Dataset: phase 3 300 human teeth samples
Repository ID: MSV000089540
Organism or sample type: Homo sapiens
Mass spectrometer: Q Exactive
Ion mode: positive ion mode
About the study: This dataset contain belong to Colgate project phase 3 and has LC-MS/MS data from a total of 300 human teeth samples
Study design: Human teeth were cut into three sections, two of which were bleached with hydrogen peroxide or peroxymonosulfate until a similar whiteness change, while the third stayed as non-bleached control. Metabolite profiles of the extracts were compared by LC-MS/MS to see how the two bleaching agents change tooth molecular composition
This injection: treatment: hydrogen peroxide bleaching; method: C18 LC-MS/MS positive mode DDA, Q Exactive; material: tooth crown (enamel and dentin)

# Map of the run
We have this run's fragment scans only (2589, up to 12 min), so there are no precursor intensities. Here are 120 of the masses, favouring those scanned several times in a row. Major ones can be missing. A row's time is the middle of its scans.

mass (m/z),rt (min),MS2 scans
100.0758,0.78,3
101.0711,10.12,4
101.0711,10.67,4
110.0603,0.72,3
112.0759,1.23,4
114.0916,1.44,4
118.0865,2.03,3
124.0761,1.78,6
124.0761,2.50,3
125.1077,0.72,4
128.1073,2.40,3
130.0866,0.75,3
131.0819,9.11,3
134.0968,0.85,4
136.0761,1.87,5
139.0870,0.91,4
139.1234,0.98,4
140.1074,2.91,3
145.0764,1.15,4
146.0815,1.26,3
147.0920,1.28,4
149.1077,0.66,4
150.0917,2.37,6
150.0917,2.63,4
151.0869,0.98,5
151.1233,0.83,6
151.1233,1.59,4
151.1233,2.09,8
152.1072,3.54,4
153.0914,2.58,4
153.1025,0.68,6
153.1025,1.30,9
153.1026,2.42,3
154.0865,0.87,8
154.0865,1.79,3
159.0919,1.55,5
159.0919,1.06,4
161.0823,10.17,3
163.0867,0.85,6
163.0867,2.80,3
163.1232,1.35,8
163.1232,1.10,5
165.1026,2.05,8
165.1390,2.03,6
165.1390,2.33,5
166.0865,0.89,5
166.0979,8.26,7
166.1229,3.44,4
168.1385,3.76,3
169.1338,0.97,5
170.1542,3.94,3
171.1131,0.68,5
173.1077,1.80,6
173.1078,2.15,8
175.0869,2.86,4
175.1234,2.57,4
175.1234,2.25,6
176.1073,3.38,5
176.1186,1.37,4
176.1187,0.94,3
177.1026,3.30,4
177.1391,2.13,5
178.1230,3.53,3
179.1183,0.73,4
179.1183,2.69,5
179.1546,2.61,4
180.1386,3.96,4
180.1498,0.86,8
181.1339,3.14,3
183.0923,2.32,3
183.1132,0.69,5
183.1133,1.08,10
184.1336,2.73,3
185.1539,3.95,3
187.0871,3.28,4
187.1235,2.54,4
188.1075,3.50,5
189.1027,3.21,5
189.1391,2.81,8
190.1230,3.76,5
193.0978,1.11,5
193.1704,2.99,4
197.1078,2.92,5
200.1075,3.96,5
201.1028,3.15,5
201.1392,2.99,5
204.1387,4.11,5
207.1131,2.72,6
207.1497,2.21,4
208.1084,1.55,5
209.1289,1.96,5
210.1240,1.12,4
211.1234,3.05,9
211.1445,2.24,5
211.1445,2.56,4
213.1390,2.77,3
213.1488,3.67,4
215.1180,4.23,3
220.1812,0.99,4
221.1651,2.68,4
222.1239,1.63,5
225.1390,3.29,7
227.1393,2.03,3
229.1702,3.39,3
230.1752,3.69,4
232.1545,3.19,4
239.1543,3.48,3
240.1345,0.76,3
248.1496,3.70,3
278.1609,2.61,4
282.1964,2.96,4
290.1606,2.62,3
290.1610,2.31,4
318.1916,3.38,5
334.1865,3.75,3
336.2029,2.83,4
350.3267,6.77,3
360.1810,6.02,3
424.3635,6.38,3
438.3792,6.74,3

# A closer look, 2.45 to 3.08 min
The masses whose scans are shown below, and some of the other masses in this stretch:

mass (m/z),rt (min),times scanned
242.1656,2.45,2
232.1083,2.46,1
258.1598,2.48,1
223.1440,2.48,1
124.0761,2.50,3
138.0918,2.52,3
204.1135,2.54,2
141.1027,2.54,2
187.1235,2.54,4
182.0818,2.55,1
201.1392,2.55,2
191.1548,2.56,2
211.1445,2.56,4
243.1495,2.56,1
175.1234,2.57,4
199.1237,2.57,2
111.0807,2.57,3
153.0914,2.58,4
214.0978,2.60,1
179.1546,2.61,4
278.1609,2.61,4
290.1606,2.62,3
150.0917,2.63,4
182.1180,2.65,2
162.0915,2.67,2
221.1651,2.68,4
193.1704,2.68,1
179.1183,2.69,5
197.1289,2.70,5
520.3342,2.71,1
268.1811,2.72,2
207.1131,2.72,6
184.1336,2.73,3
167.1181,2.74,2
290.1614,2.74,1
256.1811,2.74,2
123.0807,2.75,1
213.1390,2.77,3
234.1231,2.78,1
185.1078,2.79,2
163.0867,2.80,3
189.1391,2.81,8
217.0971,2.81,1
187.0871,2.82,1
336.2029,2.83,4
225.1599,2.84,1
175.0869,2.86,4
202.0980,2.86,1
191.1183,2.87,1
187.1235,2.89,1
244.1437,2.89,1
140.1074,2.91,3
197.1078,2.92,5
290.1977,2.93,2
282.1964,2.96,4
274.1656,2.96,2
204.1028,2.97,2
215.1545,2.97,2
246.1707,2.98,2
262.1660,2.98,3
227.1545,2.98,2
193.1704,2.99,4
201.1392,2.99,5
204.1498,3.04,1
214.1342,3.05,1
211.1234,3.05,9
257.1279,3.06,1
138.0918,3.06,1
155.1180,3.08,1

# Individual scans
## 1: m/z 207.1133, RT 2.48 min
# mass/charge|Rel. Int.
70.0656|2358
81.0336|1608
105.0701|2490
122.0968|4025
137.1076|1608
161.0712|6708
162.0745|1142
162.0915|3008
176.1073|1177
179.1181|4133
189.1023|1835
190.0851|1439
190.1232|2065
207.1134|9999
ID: The ion is C11H15N2O2+. Confidence 1.00.

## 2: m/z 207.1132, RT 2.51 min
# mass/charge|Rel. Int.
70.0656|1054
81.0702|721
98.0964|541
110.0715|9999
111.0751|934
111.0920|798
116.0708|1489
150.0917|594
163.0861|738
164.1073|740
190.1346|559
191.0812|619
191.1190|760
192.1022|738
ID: Best ion formula, uncertain: C11H15N2O2+.

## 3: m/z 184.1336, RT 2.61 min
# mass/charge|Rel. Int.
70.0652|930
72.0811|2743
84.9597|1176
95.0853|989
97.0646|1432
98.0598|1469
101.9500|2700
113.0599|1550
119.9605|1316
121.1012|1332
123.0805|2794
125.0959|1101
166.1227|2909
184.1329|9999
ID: The ion is C10H18NO2+. Confidence 0.99.

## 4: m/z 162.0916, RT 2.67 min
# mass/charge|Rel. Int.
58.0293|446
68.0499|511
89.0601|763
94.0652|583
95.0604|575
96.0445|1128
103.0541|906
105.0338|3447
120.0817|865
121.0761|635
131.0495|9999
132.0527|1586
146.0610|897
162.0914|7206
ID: The ion is C10H12NO+. Confidence 1.00.

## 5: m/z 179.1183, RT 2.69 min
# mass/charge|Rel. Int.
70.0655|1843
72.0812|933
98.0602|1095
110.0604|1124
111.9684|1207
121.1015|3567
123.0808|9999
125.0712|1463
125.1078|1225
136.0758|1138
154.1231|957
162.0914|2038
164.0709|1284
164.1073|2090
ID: The ion is C10H15N2O+. Confidence 0.93.

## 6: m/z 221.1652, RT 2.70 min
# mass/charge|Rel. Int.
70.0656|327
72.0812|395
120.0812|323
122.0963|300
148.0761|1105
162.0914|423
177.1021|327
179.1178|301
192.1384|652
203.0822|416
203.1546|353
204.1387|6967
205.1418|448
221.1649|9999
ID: Fragment formulas: 204.1387 C13H18NO+, 148.0761 C9H10NO+. C13H21N2O+; most likely C13H20N2O as [M+H]+. No structure assigned. Confidence 0.88.

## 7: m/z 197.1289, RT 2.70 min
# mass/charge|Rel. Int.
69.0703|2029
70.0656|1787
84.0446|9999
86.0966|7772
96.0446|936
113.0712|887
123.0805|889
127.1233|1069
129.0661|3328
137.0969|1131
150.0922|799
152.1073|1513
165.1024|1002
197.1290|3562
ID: The ion is C10H17N2O2+. Confidence 0.93. Likely class: Carboxylic acids and derivatives.

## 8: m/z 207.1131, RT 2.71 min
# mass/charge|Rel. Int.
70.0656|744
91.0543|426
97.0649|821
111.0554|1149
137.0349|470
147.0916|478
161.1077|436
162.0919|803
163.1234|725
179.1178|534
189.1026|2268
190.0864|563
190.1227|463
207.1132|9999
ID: The ion is C11H15N2O2+. Confidence 0.99.

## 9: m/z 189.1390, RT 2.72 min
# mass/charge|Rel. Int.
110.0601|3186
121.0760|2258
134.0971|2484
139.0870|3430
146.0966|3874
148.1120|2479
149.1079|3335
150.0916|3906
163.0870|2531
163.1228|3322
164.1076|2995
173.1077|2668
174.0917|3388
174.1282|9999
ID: Losses from the precursor: C5H8 to 121.0760. Fragments: 163.1228 C10H15N2+, 149.1079 C9H13N2+, 146.0966 C10H12N+. Best ion formula, uncertain: C12H17N2+.

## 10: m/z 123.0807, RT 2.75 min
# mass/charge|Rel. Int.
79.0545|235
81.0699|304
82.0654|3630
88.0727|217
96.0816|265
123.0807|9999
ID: Fragment formulas: 81.0699 C6H9+, 79.0545 C6H7+. Best ion formula, uncertain: C8H11O+.

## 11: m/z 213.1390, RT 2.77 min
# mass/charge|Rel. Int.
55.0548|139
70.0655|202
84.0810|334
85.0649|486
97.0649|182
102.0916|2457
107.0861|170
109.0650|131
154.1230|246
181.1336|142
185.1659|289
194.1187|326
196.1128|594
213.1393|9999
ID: Losses from the precursor: NH3 to 196.1128. The ion is C14H17N2+. A better scan would help confirm this.

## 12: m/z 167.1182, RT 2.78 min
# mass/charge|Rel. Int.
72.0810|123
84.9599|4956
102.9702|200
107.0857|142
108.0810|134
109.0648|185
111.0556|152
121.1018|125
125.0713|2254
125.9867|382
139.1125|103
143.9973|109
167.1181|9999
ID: Losses from the precursor: C3H6 to 125.0713. The ion is C9H15N2O+.

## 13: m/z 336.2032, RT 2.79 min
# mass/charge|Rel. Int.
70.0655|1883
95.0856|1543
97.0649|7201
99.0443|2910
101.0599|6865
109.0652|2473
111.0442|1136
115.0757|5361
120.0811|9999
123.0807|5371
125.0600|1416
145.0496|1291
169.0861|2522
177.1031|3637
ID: The ion is C15H30NO7+. A better scan would help confirm this. Confidence 0.91.

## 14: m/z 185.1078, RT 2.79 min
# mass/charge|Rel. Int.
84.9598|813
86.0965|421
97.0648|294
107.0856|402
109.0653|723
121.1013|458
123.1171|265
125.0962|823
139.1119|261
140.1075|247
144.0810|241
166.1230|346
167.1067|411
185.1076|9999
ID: By mass alone: 144.0810 C10H10N+, 123.1171 C9H15+, 121.1013 C9H13+, 107.0856 C8H11+.

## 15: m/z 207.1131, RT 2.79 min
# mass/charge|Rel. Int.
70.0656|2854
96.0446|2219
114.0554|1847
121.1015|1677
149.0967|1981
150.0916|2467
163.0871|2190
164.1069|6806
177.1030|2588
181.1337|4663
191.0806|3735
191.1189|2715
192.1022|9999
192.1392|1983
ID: Losses from the precursor: CH2O to 177.1030, HNCO to 164.1069. Best ion formula, uncertain: C11H15N2O2+. Confidence 0.75.

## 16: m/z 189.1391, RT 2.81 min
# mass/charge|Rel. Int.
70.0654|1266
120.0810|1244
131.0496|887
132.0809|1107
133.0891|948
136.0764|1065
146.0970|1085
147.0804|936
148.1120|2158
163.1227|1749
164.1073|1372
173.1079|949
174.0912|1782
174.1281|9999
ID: Fragments: 163.1227 C10H15N2+, 148.1120 C10H14N+, 120.0810 C8H10N+, 70.0654 C4H8N+. Best ion formula, uncertain: C12H17N2+.

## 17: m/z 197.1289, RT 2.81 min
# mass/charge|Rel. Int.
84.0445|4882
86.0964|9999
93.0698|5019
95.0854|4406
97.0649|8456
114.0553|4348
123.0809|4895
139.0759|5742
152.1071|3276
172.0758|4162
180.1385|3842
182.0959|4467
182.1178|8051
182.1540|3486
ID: Losses from the precursor: CH3NO to 152.1071. Peaks explained: 139.0759 C8H11O2+, 123.0809 C8H11O+, 97.0649 C6H9O+, 93.0698 C7H9+, 86.0964 C5H12N+, 84.0445 C4H6NO+. Best ion formula, uncertain: C10H17N2O2+. Confidence 0.88.

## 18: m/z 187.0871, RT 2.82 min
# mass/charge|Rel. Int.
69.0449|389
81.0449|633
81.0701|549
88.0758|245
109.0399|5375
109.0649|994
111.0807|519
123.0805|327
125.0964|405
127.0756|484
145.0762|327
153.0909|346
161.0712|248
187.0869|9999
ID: Losses from the precursor: C6H6 to 109.0399. C11H11N2O+; most likely C11H10N2O as [M+H]+. No structure assigned. Confidence 0.76.

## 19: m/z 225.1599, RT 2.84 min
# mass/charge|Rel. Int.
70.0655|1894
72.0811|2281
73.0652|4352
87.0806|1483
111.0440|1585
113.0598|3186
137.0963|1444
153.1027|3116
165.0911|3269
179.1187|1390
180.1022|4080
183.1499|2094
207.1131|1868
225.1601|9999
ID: Losses from the precursor: C2H2O to 183.1499, C2H7N to 180.1022, C2H6O to 179.1187. C12H21N2O2+; most likely C12H20N2O2 as [M+H]+. No structure assigned. Confidence 0.83.

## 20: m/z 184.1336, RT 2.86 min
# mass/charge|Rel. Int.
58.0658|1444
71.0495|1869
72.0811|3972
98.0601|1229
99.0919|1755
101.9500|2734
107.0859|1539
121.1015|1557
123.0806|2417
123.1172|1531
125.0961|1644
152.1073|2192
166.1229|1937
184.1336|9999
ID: Losses from the precursor: H2O to 166.1229, CH4O to 152.1073. C10H18NO2+; most likely C10H17NO2 as [M+H]+. No structure assigned. Confidence 0.82.

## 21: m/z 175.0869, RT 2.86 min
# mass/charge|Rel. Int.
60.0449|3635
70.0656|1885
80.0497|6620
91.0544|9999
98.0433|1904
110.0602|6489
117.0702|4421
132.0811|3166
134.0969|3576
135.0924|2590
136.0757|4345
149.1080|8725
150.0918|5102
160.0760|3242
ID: Losses from the precursor: HNCO to 132.0811. Best ion formula, uncertain: C10H11N2O+. Confidence 0.68.

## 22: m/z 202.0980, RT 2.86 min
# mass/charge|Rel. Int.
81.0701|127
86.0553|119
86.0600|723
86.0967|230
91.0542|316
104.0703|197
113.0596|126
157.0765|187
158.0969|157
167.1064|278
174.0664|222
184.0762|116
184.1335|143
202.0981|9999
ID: Losses from the precursor: C2H4 to 174.0664, CH3NO to 157.0765. By mass alone: 158.0969 C11H12N+, 157.0765 C10H9N2+, 91.0542 C7H7+, 86.0967 C5H12N+, 86.0600 C4H8NO+. Often a marker: 91.0542 (benzyl or tropylium); isomers are possible.

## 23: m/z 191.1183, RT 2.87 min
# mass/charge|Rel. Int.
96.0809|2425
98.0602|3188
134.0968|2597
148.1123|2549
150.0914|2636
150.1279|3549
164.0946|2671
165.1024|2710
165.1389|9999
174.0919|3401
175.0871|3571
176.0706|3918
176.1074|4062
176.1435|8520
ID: Losses from the precursor: NH3 to 174.0919, HNCO to 148.1123. Best ion formula, uncertain: C11H15N2O+. Confidence 0.88.

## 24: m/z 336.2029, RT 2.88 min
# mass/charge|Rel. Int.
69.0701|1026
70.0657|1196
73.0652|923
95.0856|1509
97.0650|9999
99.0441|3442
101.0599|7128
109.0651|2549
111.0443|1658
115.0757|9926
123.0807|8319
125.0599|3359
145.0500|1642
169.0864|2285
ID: Fragment formulas: 123.0807 C8H11O+, 115.0757 C6H11O2+, 101.0599 C5H9O2+, 97.0650 C6H9O+. C15H30NO7+; most likely C15H26O7 as [M+NH4]+. No structure assigned. Confidence 0.88.

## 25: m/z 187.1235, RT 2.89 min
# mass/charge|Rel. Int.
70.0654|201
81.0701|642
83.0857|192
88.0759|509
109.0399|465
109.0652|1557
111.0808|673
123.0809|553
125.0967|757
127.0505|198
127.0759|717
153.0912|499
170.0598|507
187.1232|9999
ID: Best ion formula, uncertain: C12H15N2+. A better scan would help confirm this.

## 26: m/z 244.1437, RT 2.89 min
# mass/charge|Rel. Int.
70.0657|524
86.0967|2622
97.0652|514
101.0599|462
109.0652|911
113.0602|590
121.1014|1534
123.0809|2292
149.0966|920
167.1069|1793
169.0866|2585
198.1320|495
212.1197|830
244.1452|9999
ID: By mass alone: 169.0866 C9H13O3+, 149.0966 C10H13O+, 123.0809 C8H11O+, 121.1014 C9H13+, 86.0967 C5H12N+. Often a marker: 86.0967 (leucine or isoleucine immonium); isomers are possible.

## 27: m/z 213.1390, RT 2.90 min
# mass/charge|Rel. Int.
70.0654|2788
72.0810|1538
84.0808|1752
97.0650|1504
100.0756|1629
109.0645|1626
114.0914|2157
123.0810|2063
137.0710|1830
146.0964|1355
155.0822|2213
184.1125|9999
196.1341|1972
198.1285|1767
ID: Best ion formula, uncertain: C14H17N2+. This ion alone may not settle the call. Confidence 0.75.

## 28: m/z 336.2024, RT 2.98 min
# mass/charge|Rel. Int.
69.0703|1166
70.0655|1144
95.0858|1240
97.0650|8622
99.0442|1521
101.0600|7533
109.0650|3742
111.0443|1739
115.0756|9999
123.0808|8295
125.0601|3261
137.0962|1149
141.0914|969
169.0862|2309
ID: C15H30NO7+; most likely C15H26O7 as [M+NH4]+. No structure assigned. Confidence 0.87.

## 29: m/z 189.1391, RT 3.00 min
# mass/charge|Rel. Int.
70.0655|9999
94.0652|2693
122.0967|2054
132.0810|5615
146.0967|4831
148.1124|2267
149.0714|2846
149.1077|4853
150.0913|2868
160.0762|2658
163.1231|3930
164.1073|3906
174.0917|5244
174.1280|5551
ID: Best ion formula, uncertain: C12H17N2+. Confidence 0.72.

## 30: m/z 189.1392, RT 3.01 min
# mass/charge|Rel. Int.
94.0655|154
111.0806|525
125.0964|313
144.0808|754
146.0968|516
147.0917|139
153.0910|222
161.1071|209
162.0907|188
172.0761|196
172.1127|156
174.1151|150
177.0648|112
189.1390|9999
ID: Losses from the precursor: NH3 to 172.1127, C2H4 to 161.1071, C3H6 to 147.0917, C2H7N to 144.0808. Best ion formula, uncertain: C12H17N2+. A better scan would help confirm this. Confidence 0.88.

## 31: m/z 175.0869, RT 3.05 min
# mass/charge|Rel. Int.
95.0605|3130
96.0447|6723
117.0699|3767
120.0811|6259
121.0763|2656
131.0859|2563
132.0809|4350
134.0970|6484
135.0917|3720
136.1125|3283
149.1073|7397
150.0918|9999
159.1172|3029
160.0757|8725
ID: Losses from the precursor: HNCO to 132.0809. Best ion formula, uncertain: C10H11N2O+.

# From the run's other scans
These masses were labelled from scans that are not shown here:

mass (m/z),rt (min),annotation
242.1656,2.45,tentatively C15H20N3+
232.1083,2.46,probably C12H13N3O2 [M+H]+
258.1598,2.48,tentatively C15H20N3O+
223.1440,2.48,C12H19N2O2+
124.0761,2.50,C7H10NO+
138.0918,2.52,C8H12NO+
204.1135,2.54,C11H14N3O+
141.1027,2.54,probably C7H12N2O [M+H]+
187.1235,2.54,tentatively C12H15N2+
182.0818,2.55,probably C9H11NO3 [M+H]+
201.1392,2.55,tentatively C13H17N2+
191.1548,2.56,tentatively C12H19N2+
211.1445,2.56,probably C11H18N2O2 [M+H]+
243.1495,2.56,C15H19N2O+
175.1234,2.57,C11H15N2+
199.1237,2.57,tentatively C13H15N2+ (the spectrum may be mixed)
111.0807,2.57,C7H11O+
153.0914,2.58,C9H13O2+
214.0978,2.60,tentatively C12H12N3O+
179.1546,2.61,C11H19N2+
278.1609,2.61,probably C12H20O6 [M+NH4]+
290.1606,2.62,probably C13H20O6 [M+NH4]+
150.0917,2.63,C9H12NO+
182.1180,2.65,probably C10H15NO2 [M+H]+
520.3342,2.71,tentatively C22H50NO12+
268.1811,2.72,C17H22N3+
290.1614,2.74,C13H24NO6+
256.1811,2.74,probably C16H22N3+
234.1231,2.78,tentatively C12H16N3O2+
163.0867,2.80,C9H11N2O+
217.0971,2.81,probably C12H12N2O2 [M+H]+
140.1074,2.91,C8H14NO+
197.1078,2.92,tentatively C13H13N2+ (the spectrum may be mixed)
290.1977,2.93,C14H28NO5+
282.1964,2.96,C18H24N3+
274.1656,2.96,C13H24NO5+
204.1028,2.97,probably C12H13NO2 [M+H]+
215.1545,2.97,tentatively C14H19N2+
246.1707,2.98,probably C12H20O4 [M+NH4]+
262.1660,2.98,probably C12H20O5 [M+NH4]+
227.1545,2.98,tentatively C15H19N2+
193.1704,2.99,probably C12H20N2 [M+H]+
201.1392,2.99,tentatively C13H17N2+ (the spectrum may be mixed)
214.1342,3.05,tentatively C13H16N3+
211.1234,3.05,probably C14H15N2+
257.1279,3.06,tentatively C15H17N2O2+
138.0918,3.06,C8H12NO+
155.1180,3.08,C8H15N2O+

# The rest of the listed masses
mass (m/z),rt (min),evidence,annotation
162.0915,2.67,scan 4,C10H12NO+
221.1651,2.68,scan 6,probably C13H20N2O [M+H]+
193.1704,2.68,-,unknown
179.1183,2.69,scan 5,C10H15N2O+
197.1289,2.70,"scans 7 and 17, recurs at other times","C10H17N2O2+ (perhaps background, or a peak's tail)"
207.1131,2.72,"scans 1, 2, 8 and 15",C11H15N2O2+
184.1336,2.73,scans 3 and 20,probably C10H17NO2 [M+H]+
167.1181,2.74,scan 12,probably C9H15N2O+
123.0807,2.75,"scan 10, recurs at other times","tentatively C8H11O+ (perhaps background, or a peak's tail)"
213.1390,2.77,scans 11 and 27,probably C14H17N2+
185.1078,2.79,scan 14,unknown
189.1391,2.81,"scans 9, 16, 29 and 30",tentatively C12H17N2+
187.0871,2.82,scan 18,probably C11H10N2O [M+H]+
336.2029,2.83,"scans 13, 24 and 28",probably C15H26O7 [M+NH4]+
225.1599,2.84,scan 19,probably C12H20N2O2 [M+H]+
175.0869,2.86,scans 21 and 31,tentatively C10H11N2O+
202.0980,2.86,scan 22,unknown
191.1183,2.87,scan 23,tentatively C11H15N2O+
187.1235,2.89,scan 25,tentatively C12H15N2+
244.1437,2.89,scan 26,unknown
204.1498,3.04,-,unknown